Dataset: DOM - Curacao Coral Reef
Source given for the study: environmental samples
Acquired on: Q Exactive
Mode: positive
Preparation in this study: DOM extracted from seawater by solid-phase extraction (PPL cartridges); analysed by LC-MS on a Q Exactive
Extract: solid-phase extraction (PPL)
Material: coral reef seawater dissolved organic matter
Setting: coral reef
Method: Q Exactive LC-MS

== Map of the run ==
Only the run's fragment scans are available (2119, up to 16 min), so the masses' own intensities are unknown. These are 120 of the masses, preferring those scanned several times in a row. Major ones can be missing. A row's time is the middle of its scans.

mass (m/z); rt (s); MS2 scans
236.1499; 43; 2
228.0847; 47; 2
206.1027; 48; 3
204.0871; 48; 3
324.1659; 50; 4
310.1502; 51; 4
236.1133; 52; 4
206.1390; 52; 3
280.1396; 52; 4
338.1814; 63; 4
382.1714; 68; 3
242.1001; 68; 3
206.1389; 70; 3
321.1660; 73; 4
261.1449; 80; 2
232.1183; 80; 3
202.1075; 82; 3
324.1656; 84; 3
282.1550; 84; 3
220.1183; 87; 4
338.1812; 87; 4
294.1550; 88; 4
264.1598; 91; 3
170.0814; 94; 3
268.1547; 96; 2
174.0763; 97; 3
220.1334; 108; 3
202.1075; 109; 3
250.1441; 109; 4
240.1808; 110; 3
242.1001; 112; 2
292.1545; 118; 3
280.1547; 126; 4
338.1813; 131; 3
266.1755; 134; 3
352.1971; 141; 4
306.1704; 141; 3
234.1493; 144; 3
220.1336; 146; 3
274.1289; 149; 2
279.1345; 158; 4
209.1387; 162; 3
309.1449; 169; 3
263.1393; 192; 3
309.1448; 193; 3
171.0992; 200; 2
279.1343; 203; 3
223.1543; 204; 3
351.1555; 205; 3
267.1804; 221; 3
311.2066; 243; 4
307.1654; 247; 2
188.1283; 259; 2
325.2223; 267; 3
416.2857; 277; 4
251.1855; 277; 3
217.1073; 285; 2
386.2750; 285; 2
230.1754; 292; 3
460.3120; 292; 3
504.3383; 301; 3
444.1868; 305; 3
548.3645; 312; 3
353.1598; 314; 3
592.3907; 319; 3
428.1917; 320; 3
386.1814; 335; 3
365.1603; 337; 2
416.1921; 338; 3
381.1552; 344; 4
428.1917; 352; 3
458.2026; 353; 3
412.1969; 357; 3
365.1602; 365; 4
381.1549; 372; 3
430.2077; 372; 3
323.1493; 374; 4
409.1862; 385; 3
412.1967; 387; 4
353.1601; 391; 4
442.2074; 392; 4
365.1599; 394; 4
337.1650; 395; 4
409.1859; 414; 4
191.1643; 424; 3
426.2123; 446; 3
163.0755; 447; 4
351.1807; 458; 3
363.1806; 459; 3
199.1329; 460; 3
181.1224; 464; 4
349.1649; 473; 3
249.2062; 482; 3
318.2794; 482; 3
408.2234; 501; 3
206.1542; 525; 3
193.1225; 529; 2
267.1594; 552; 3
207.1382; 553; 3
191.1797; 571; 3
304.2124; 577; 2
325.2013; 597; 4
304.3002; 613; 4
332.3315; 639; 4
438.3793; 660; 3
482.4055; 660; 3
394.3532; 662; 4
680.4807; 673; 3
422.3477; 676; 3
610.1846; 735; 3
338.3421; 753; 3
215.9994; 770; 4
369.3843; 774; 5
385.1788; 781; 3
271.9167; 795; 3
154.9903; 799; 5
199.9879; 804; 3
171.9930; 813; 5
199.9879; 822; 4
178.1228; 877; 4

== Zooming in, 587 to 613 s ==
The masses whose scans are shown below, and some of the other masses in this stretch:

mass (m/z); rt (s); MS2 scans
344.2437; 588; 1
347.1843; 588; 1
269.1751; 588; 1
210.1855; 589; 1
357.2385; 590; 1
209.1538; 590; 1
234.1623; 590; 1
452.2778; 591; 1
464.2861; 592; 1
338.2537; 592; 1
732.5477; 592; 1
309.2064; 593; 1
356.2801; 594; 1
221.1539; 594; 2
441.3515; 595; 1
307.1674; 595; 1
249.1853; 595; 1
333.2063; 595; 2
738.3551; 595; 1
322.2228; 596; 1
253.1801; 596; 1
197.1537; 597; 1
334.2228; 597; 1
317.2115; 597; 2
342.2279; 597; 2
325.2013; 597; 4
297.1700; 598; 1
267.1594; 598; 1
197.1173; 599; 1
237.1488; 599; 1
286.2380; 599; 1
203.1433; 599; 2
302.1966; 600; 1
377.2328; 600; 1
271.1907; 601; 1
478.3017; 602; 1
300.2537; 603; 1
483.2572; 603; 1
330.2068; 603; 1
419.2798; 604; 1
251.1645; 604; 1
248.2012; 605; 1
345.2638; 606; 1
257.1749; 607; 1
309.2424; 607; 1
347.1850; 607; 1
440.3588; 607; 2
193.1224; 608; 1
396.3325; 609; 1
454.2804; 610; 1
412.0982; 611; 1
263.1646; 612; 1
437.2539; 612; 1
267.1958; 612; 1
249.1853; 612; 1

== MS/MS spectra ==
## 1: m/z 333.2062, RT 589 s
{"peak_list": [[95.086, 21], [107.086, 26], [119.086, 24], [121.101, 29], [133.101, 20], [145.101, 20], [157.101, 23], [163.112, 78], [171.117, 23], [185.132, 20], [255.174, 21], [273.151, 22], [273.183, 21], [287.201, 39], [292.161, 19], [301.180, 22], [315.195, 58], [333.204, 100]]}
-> Composition C20H29O4+; not identified further.
Annotated peaks: 333.204 = C20H29O4+ (precursor) | 315.195 = C20H27O3+ loss of H2O | 301.180 = C19H25O3+ loss of CH4O | 287.201 = C19H27O2+ loss of CH2O2 | 255.174 = C18H23O+ loss of C2H6O3 | 185.132 = C14H17+ | 171.117 = C13H15+ | 163.112 = C11H15O+ | 157.101 = C12H13+ | 145.101 = C11H13+ | 133.101 = C10H13+ | 121.101 = C9H13+ | 119.086 = C9H11+ | 107.086 = C8H11+ | 95.086 = C7H11+

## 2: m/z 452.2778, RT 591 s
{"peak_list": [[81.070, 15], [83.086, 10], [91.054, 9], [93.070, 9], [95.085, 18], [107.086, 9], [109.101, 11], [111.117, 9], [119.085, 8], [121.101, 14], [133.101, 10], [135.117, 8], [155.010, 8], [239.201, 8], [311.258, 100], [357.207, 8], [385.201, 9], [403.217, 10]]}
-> Lipid: LPE 16:1 (C21H42NO7P, [M+H]+).
Annotated peaks: 311.258 = C19H35O3+ | 239.201 = C15H27O2+ | 155.010 = C3H8O5P+ | 135.117 = C10H15+ | 133.101 = C10H13+ | 121.101 = C9H13+ | 119.085 = C9H11+ | 111.117 = C8H15+ | 109.101 = C8H13+ | 107.086 = C8H11+ | 95.085 = C7H11+ | 93.070 = C7H9+ | 91.054 = C7H7+ | 83.086 = C6H11+ | 81.070 = C6H9+

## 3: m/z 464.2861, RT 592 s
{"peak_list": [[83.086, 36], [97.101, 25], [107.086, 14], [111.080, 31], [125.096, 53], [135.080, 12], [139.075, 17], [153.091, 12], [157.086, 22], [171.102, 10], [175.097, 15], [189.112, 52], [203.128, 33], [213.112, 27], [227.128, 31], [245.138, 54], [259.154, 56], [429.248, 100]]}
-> Ion C22H42NO9+, likely [M+NH4]+ of C22H38O9; structure open.
Structure candidates for C22H38O9 [M+NH4]+, most likely first: COC(=O)CCCCCCCC(=O)OCC(O)COC(=O)CCCCCCCC(=O)O (in silico) 0.05 | COC(=O)CCCCCCCC(=O)OC(CO)COC(=O)CCCCCCCC(=O)O (in silico) 0.04 | COC(=O)CCCCCCCC(=O)OCC(CO)OC(=O)CCCCCCCC(=O)O (in silico) 0.04 | none of these 0.87
Annotated peaks: 429.248 = C22H37O8+ loss of H2O + NH3 | 259.154 = C13H23O5+ | 245.138 = C12H21O5+ | 227.128 = C12H19O4+ | 213.112 = C11H17O4+ | 203.128 = C10H19O4+ | 189.112 = C9H17O4+ | 175.097 = C8H15O4+ | 171.102 = C9H15O3+ | 157.086 = C8H13O3+ | 153.091 = C9H13O2+ | 139.075 = C8H11O2+ | 135.080 = C9H11O+ | 125.096 = C8H13O+ | 111.080 = C7H11O+ | 107.086 = C8H11+ | 97.101 = C7H13+ | 83.086 = C6H11+

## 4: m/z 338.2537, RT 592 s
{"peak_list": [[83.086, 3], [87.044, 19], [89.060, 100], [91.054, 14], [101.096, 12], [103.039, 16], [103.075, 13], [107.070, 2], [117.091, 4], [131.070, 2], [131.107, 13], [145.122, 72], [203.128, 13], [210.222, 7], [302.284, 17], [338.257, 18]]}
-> Ion C16H36NO6+, likely [M+NH4]+ of C16H32O6; structure open.
Structure candidates for C16H32O6 [M+NH4]+, most likely first: 2-(2-butoxyethoxy)ethyl 2-(2-butoxyethoxy)acetate, CCCCOCCOCCOC(=O)COCCOCCCC 0.46 | none of these 0.54
Annotated peaks: 338.257 = C16H36NO6+ (precursor) | 210.222 = C14H28N+ | 145.122 = C8H17O2+ | 131.107 = C7H15O2+ | 117.091 = C6H13O2+ | 103.075 = C5H11O2+ | 103.039 = C4H7O3+ | 101.096 = C6H13O+ | 91.054 = C7H7+ | 89.060 = C4H9O2+ | 87.044 = C4H7O2+

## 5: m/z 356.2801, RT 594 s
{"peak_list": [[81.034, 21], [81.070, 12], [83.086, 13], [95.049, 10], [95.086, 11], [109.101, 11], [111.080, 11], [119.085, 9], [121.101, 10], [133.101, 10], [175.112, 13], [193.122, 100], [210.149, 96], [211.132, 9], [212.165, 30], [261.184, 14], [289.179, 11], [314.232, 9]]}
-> Composition C20H38NO4+; not identified further.
Annotated peaks: 314.232 = C17H32NO4+ loss of C3H6 | 212.165 = C12H22NO2+ | 211.132 = C12H19O3+ | 210.149 = C12H20NO2+ | 193.122 = C12H17O2+ | 175.112 = C12H15O+ | 133.101 = C10H13+ | 121.101 = C9H13+ | 119.085 = C9H11+ | 111.080 = C7H11O+ | 109.101 = C8H13+ | 95.086 = C7H11+ | 95.049 = C6H7O+ | 83.086 = C6H11+ | 81.070 = C6H9+ | 81.034 = C5H5O+

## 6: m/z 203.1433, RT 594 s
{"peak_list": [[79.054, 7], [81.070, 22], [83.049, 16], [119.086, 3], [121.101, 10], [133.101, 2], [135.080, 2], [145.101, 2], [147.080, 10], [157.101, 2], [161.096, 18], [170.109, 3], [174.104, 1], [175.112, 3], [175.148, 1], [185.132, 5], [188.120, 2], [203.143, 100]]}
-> Composition C14H19O+; not identified further.
Annotated peaks: 203.143 = C14H19O+ (precursor) | 185.132 = C14H17+ loss of H2O | 175.148 = C13H19+ loss of CO | 175.112 = C12H15O+ loss of C2H4 | 170.109 = C13H14+• | 161.096 = C11H13O+ loss of C3H6 | 157.101 = C12H13+ loss of C2H6O | 147.080 = C10H11O+ loss of C4H8 | 145.101 = C11H13+ loss of C3H6O | 135.080 = C9H11O+ loss of C5H8 | 133.101 = C10H13+ loss of C4H6O | 121.101 = C9H13+ loss of C5H6O | 119.086 = C9H11+ loss of C5H8O | 83.049 = C5H7O+ | 81.070 = C6H9+ | 79.054 = C6H7+

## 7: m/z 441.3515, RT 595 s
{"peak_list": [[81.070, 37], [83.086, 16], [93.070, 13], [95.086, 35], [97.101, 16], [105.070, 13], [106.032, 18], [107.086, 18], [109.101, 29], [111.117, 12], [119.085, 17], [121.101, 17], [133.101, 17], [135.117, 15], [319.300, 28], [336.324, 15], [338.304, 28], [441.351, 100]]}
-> By mass alone: 135.117 C10H15+, 133.101 C10H13+, 121.101 C9H13+, 119.085 C9H11+, 111.117 C8H15+, 109.101 C8H13+, 107.086 C8H11+, 105.070 C8H9+, 97.101 C7H13+, 95.086 C7H11+, 93.070 C7H9+, 83.086 C6H11+, 81.070 C6H9+. Tentative formulas, best first: C25H49N2O2S+, score 0.40.

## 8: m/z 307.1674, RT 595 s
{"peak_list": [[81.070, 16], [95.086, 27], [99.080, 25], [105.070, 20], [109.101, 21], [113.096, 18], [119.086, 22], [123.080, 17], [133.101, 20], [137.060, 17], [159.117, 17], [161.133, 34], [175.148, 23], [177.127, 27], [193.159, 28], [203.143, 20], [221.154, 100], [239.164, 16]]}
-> By mass alone: 161.133 C12H17+, 159.117 C12H15+, 133.101 C10H13+, 123.080 C8H11O+, 119.086 C9H11+, 113.096 C7H13O+, 109.101 C8H13+, 105.070 C8H9+, 99.080 C6H11O+, 95.086 C7H11+, 81.070 C6H9+. Tentative formulas, best first: C14H28O5P+, score 0.16.

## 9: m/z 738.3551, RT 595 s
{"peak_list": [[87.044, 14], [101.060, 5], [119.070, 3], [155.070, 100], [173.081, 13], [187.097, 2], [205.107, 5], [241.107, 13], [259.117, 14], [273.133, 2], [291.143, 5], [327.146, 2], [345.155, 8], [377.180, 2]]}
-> Ion C33H56NO17+, likely [M+NH4]+ of C33H52O17; structure open. Class: Carboxylic acids and derivatives.
Structure candidates for C33H52O17 [M+NH4]+, most likely first: COC(=O)CC(C)OC(=O)CC(C)OC(=O)CC(C)OC(=O)CC(C)OC(=O)CC(C)OC(=O)CC(C)OC(=O)CC(C)OC(=O)CC(C)O (in silico) 0.19 | none of these 0.81
Annotated peaks: 345.155 = C16H25O8+ | 291.143 = C13H23O7+ | 259.117 = C12H19O6+ | 241.107 = C12H17O5+ | 205.107 = C9H17O5+ | 173.081 = C8H13O4+ | 155.070 = C8H11O3+ | 101.060 = C5H9O2+ | 87.044 = C4H7O2+

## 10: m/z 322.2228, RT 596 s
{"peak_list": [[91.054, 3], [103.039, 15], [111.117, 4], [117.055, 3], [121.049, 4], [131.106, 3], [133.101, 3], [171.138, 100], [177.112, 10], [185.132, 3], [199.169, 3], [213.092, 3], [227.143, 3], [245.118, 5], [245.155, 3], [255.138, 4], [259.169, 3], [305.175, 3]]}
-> Ion C15H32NO6+, likely [M+NH4]+ of C15H28O6; structure open.
Structure candidates for C15H28O6 [M+NH4]+, most likely first: 3-[2-(2-octanoyloxyethoxy)ethoxy]propanoic acid, CCCCCCCC(=O)OCCOCCOCCC(=O)O 0.09 | 2-[2-(2-methoxy-2-oxoethoxy)ethoxy]ethyl octanoate, CCCCCCCC(=O)OCCOCCOCC(=O)OC 0.05 | none of these 0.86
Annotated peaks: 177.112 = C8H17O4+ | 171.138 = C10H19O2+ | 103.039 = C4H7O3+

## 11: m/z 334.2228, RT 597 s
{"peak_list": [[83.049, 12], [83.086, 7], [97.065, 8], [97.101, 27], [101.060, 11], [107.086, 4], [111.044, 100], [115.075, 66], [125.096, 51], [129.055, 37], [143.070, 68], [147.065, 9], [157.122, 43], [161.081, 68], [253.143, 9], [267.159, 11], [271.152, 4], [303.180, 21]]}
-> Composition C16H32NO6+; not identified further. Class: Fatty Acyls.
Annotated peaks: 303.180 = C15H27O6+ loss of CH5N | 267.159 = C15H23O4+ | 253.143 = C14H21O4+ | 161.081 = C7H13O4+ | 157.122 = C9H17O2+ | 147.065 = C6H11O4+ | 143.070 = C7H11O3+ | 129.055 = C6H9O3+ | 125.096 = C8H13O+ | 115.075 = C6H11O2+ | 111.044 = C6H7O2+ | 107.086 = C8H11+ | 101.060 = C5H9O2+ | 97.101 = C7H13+ | 97.065 = C6H9O+ | 83.086 = C6H11+ | 83.049 = C5H7O+

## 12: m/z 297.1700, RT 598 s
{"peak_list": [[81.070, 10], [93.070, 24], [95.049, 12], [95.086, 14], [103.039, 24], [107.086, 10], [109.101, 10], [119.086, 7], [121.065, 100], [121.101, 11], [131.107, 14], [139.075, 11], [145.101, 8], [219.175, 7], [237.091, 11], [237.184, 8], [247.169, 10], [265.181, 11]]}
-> Ion formula probably C16H25O5+.
Annotated peaks: 219.175 = C15H23O+ loss of CH2O4 | 145.101 = C11H13+ | 139.075 = C8H11O2+ | 131.107 = C7H15O2+ | 121.101 = C9H13+ | 121.065 = C8H9O+ | 119.086 = C9H11+ | 109.101 = C8H13+ | 107.086 = C8H11+ | 103.039 = C4H7O3+ | 95.086 = C7H11+ | 95.049 = C6H7O+ | 93.070 = C7H9+ | 81.070 = C6H9+

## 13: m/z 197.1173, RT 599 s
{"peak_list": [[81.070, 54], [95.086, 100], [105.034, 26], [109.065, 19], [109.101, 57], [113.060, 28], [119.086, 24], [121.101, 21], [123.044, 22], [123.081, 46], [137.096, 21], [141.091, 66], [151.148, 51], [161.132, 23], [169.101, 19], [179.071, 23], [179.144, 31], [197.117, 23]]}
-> Composition C11H17O3+; not identified further.
Annotated peaks: 197.117 = C11H17O3+ (precursor) | 141.091 = C8H13O2+ loss of C3H4O | 137.096 = C9H13O+ loss of C2H4O2 | 123.081 = C8H11O+ loss of C3H6O2 | 123.044 = C7H7O2+ loss of C4H10O | 121.101 = C9H13+ loss of C2H4O3 | 119.086 = C9H11+ loss of C2H6O3 | 113.060 = C6H9O2+ loss of C5H8O | 109.101 = C8H13+ loss of C3H4O3 | 109.065 = C7H9O+ loss of C4H8O2 | 105.034 = C7H5O+ | 95.086 = C7H11+ | 81.070 = C6H9+

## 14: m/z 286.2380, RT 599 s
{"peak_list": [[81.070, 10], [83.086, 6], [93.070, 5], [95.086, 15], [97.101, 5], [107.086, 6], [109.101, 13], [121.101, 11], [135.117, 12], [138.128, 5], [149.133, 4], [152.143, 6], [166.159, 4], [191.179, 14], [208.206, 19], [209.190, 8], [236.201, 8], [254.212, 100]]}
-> Ion C16H32NO3+, likely [M+H]+ of C16H31NO3; structure open.
Annotated peaks: 254.212 = C15H28NO2+ loss of CH4O | 236.201 = C15H26NO+ | 209.190 = C14H25O+ loss of C2H7NO2 | 208.206 = C14H26N+ loss of C2H6O3 | 191.179 = C14H23+ | 166.159 = C11H20N+ | 152.143 = C10H18N+ | 149.133 = C11H17+ | 138.128 = C9H16N+ | 135.117 = C10H15+ | 121.101 = C9H13+ | 109.101 = C8H13+ | 107.086 = C8H11+ | 97.101 = C7H13+ | 95.086 = C7H11+ | 93.070 = C7H9+ | 83.086 = C6H11+ | 81.070 = C6H9+

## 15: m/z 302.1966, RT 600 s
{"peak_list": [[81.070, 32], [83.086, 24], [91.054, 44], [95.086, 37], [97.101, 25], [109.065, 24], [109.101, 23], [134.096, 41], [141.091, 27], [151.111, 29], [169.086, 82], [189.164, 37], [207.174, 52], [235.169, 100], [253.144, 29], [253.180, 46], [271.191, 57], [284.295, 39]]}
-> Composition C15H28NO5+; not identified further.
Annotated peaks: 253.144 = C14H21O4+ | 207.174 = C14H23O+ loss of CH5NO4 | 189.164 = C14H21+ | 169.086 = C9H13O3+ | 151.111 = C10H15O+ | 141.091 = C8H13O2+ | 109.101 = C8H13+ | 109.065 = C7H9O+ | 97.101 = C7H13+ | 95.086 = C7H11+ | 91.054 = C7H7+ | 83.086 = C6H11+ | 81.070 = C6H9+

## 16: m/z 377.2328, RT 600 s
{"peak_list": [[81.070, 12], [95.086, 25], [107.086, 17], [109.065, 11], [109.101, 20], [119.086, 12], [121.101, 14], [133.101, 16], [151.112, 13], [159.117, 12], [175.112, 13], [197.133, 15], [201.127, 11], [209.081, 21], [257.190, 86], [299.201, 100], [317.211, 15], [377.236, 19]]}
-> Composition C22H33O5+; not identified further.
Annotated peaks: 377.236 = C22H33O5+ (precursor) | 317.211 = C20H29O3+ loss of C2H4O2 | 299.201 = C20H27O2+ loss of C2H6O3 | 257.190 = C18H25O+ | 209.081 = C11H13O4+ | 201.127 = C14H17O+ | 197.133 = C15H17+ | 175.112 = C12H15O+ | 159.117 = C12H15+ | 151.112 = C10H15O+ | 133.101 = C10H13+ | 121.101 = C9H13+ | 119.086 = C9H11+ | 109.101 = C8H13+ | 109.065 = C7H9O+ | 107.086 = C8H11+ | 95.086 = C7H11+ | 81.070 = C6H9+

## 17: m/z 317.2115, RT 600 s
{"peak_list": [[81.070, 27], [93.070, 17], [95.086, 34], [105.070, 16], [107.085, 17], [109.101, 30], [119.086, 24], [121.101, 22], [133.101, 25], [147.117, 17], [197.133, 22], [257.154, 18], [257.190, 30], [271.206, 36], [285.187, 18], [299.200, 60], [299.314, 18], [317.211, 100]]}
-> Composition C20H29O3+; not identified further.
Annotated peaks: 317.211 = C20H29O3+ (precursor) | 299.200 = C20H27O2+ loss of H2O | 271.206 = C19H27O+ loss of CH2O2 | 257.190 = C18H25O+ loss of C2H4O2 | 257.154 = C17H21O2+ loss of C3H8O | 197.133 = C15H17+ | 147.117 = C11H15+ | 133.101 = C10H13+ | 121.101 = C9H13+ | 119.086 = C9H11+ | 109.101 = C8H13+ | 107.085 = C8H11+ | 105.070 = C8H9+ | 95.086 = C7H11+ | 93.070 = C7H9+ | 81.070 = C6H9+

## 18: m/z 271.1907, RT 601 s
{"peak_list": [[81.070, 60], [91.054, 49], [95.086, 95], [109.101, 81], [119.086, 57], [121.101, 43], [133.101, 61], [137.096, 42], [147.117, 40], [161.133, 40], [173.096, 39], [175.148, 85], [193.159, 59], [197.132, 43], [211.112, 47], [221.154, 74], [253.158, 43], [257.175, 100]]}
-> Composition C15H27O4+; not identified further.
Annotated peaks: 257.175 = C14H25O4+ loss of CH2 | 221.154 = C14H21O2+ | 193.159 = C13H21O+ loss of C2H6O3 | 175.148 = C13H19+ | 173.096 = C12H13O+ | 161.133 = C12H17+ | 147.117 = C11H15+ | 137.096 = C9H13O+ | 133.101 = C10H13+ | 121.101 = C9H13+ | 119.086 = C9H11+ | 109.101 = C8H13+ | 95.086 = C7H11+ | 91.054 = C7H7+ | 81.070 = C6H9+

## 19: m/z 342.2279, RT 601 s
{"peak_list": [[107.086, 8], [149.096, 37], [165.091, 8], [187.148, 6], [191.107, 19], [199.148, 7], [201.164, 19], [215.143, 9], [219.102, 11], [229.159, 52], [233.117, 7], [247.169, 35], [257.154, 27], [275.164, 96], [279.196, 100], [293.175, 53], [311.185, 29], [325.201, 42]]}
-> Ion C18H32NO5+, likely [M+NH4]+ of C18H28O5; structure open.
Annotated peaks: 325.201 = C18H29O5+ loss of NH3 | 311.185 = C17H27O5+ loss of CH5N | 293.175 = C17H25O4+ | 279.196 = C17H27O3+ loss of CH5NO2 | 275.164 = C17H23O3+ | 257.154 = C17H21O2+ | 247.169 = C16H23O2+ | 229.159 = C16H21O+ | 215.143 = C15H19O+ | 201.164 = C15H21+ | 199.148 = C15H19+ | 187.148 = C14H19+ | 165.091 = C10H13O2+ | 149.096 = C10H13O+ | 107.086 = C8H11+

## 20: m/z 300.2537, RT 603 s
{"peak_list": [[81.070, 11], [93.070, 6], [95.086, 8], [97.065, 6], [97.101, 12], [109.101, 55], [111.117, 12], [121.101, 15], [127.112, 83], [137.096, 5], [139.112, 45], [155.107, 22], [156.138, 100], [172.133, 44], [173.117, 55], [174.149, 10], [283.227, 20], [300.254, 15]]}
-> Composition C17H34NO3+; not identified further.
Annotated peaks: 300.254 = C17H34NO3+ (precursor) | 283.227 = C17H31O3+ loss of NH3 | 174.149 = C9H20NO2+ | 173.117 = C9H17O3+ | 172.133 = C9H18NO2+ | 156.138 = C9H18NO+ | 155.107 = C9H15O2+ | 139.112 = C9H15O+ | 137.096 = C9H13O+ | 127.112 = C8H15O+ | 121.101 = C9H13+ | 111.117 = C8H15+ | 109.101 = C8H13+ | 97.101 = C7H13+ | 97.065 = C6H9O+ | 95.086 = C7H11+ | 93.070 = C7H9+ | 81.070 = C6H9+

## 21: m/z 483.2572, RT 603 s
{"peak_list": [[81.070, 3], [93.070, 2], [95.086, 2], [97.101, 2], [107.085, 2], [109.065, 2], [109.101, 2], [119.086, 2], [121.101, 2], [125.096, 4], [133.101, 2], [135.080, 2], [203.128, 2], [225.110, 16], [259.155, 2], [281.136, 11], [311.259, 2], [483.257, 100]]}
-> Ion C23H40NaO9+, likely [M+Na]+ of C23H40O9; structure open.
Annotated peaks: 483.257 = C23H40NaO9+ (precursor) | 311.259 = C19H35O3+ | 281.136 = C13H22NaO5+ | 259.155 = C13H23O5+ | 225.110 = C10H18NaO4+ | 203.128 = C10H19O4+ | 135.080 = C9H11O+ | 133.101 = C10H13+ | 125.096 = C8H13O+ | 121.101 = C9H13+ | 119.086 = C9H11+ | 109.101 = C8H13+ | 109.065 = C7H9O+ | 107.085 = C8H11+ | 97.101 = C7H13+ | 95.086 = C7H11+ | 93.070 = C7H9+ | 81.070 = C6H9+

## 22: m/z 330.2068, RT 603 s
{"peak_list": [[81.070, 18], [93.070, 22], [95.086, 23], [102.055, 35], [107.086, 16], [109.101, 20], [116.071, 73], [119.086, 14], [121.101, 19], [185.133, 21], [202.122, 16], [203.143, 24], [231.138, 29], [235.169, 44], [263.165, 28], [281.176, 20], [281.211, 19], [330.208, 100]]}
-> Composition C20H28NO3+; not identified further.
Structure candidates for C20H27NO3 [M+H]+, most likely first: Trilostane, CC12CCC3C(CCC45OC4C(O)=C(C#N)CC35C)C1CCC2O 0.16 | none of these 0.84
Annotated peaks: 330.208 = C20H28NO3+ (precursor) | 263.165 = C16H23O3+ loss of C4H5N | 235.169 = C15H23O2+ loss of C5H5NO | 231.138 = C15H19O2+ loss of C5H9NO | 203.143 = C14H19O+ | 202.122 = C13H16NO+ | 185.133 = C14H17+ | 121.101 = C9H13+ | 119.086 = C9H11+ | 116.071 = C5H10NO2+ | 109.101 = C8H13+ | 107.086 = C8H11+ | 102.055 = C4H8NO2+ | 95.086 = C7H11+ | 93.070 = C7H9+ | 81.070 = C6H9+

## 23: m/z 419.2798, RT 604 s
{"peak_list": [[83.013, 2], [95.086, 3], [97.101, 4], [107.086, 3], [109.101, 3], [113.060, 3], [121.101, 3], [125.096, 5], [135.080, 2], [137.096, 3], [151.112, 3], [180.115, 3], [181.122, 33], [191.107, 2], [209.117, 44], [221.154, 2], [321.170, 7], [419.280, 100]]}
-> Composition C25H39O5+; not identified further. Class: Prenol lipids.
Annotated peaks: 419.280 = C25H39O5+ (precursor) | 321.170 = C18H25O5+ loss of C7H14 | 221.154 = C14H21O2+ | 209.117 = C12H17O3+ | 191.107 = C12H15O2+ | 181.122 = C11H17O2+ | 151.112 = C10H15O+ | 137.096 = C9H13O+ | 135.080 = C9H11O+ | 125.096 = C8H13O+ | 121.101 = C9H13+ | 113.060 = C6H9O2+ | 109.101 = C8H13+ | 107.086 = C8H11+ | 97.101 = C7H13+ | 95.086 = C7H11+ | 83.013 = C4H3O2+

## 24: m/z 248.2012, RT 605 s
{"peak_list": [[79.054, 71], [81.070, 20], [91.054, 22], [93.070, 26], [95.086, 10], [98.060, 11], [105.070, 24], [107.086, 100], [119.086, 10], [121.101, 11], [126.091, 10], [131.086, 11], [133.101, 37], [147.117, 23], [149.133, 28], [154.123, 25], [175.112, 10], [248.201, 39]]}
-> Probably FA 12:4 amide of isobutylamine, C16H25NO, as [M+H]+.
Annotated peaks: 248.201 = C16H26NO+ (precursor) | 175.112 = C12H15O+ loss of C4H11N | 154.123 = C9H16NO+ loss of C7H10 | 149.133 = C11H17+ loss of C5H9NO | 147.117 = C11H15+ | 133.101 = C10H13+ | 131.086 = C10H11+ | 126.091 = C7H12NO+ | 121.101 = C9H13+ | 119.086 = C9H11+ | 107.086 = C8H11+ | 105.070 = C8H9+ | 98.060 = C5H8NO+ | 95.086 = C7H11+ | 93.070 = C7H9+ | 91.054 = C7H7+ | 81.070 = C6H9+ | 79.054 = C6H7+

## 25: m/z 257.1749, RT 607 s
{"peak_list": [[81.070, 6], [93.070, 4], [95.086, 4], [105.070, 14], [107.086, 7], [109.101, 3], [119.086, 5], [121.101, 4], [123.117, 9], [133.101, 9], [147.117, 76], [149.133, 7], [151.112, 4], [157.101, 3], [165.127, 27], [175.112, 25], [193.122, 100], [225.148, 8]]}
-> Ion C14H25O4+, likely [M+H]+ of C14H24O4; structure open. Class: Fatty Acyls.
Structure candidates for C14H24O4 [M+H]+, most likely first: dimethyl (E)-dodec-2-enedioate, COC(=O)C=CCCCCCCCCC(=O)OC 0.17 | dimethyl (E)-5,6-dimethyldec-5-enedioate, COC(=O)CCCC(C)=C(C)CCCC(=O)OC 0.05 | dimethyl 6-methylideneundecanedioate, C=C(CCCCC(=O)OC)CCCCC(=O)OC 0.03 | none of these 0.75
Annotated peaks: 225.148 = C13H21O3+ loss of CH4O | 193.122 = C12H17O2+ | 175.112 = C12H15O+ | 165.127 = C11H17O+ loss of C3H8O3 | 149.133 = C11H17+ | 147.117 = C11H15+ | 133.101 = C10H13+ | 123.117 = C9H15+ | 119.086 = C9H11+ | 107.086 = C8H11+ | 105.070 = C8H9+ | 95.086 = C7H11+ | 93.070 = C7H9+ | 81.070 = C6H9+

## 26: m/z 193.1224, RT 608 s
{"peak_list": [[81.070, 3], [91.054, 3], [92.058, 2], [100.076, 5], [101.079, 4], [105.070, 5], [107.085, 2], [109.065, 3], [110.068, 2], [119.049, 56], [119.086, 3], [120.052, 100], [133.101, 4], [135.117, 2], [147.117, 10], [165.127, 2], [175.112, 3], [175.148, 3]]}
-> Composition C12H17O2+; not identified further.

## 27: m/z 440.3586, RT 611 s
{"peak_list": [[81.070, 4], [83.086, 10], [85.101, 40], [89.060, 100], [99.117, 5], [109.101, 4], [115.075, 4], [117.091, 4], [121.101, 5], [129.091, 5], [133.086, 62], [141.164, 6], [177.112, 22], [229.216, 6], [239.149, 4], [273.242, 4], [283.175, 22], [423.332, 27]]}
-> Ion C22H50NO7+, likely [M+NH4]+ of C22H46O7; structure open. Class: Organooxygen compounds.
Structure candidates for C22H46O7 [M+NH4]+, most likely first: CCCCCCCCCCOCCOCCOCCOCCOCCOCCO 0.44 | CC(C)CCCCCCCOCCOCCOCCOCCOCCOCCO 0.05 | none of these 0.51
Annotated peaks: 423.332 = C22H47O7+ loss of NH3 | 283.175 = C12H27O7+ | 229.216 = C14H29O2+ | 177.112 = C8H17O4+ | 141.164 = C10H21+ | 133.086 = C6H13O3+ | 129.091 = C7H13O2+ | 121.101 = C9H13+ | 117.091 = C6H13O2+ | 99.117 = C7H15+ | 89.060 = C4H9O2+ | 85.101 = C6H13+ | 83.086 = C6H11+ | 81.070 = C6H9+

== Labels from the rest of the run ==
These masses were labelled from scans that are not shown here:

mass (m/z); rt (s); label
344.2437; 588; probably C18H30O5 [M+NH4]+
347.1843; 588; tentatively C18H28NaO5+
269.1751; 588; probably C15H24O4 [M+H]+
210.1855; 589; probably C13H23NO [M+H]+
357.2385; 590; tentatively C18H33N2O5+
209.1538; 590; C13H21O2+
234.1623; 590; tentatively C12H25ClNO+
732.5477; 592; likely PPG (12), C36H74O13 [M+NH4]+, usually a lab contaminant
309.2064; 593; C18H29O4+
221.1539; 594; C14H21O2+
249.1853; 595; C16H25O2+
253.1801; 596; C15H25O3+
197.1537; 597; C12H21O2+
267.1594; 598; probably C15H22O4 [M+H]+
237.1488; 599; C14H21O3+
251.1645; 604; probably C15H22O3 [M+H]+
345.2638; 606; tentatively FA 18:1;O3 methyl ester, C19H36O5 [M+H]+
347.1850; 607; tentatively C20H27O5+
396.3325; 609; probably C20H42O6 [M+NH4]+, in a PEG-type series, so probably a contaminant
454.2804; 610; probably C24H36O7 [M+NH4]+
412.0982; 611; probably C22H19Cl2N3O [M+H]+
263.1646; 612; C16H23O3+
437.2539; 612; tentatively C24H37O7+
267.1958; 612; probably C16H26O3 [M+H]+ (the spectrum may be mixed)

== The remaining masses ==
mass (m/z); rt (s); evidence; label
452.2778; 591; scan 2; LPE 16:1, C21H42NO7P [M+H]+
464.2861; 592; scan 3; probably C22H38O9 [M+NH4]+
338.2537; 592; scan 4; probably C16H32O6 [M+NH4]+
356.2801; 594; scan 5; C20H38NO4+
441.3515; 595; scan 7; unknown
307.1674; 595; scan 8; unknown
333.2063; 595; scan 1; C20H29O4+
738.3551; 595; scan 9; probably C33H52O17 [M+NH4]+
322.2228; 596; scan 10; probably C15H28O6 [M+NH4]+
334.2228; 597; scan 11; C16H32NO6+
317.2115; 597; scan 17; C20H29O3+
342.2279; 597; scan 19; probably C18H28O5 [M+NH4]+
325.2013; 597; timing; probably [M+H]+ of the molecule that gives 342.2279 (C18H28O5)
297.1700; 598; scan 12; tentatively C16H25O5+
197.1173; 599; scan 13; C11H17O3+
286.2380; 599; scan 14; probably C16H31NO3 [M+H]+
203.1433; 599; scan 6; C14H19O+
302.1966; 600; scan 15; C15H28NO5+
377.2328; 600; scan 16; C22H33O5+
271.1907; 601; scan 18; C15H27O4+
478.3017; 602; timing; probably [M+NH4]+ of the molecule that gives 483.2572 (C23H40O9)
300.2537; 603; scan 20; C17H34NO3+
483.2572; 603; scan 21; probably C23H40O9 [M+Na]+
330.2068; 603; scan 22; C20H28NO3+
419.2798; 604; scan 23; C25H39O5+
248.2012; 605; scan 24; likely FA 12:4 amide of isobutylamine, C16H25NO [M+H]+
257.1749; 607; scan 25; probably C14H24O4 [M+H]+
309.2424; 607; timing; probably [M+H-2H2O]+ of the molecule that gives 345.2638 (tentatively FA 18:1;O3 methyl ester)
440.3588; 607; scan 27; probably C22H46O7 [M+NH4]+, in a PEG-type series, so probably a contaminant
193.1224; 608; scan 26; probably C12H17O2+
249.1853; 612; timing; probably [M+H-H2O]+ of the molecule that gives 267.1958 (C16H26O3)

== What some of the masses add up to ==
- At 597 s, 2 masses probably come from one molecule, C18H28O5: 342.2279 [M+NH4]+ and 325.2013 [M+H]+.
- At 603 s, 2 masses probably come from one molecule, C23H40O9: 483.2572 [M+Na]+ and 478.3017 [M+NH4]+.
- At 606 s, 2 masses probably come from one molecule, tentatively FA 18:1;O3 methyl ester (C19H36O5): 345.2638 [M+H]+ and 309.2424 [M+H-2H2O]+.
- At 612 s, 2 masses probably come from one molecule, C16H26O3: 267.1958 [M+H]+ and 249.1853 [M+H-H2O]+.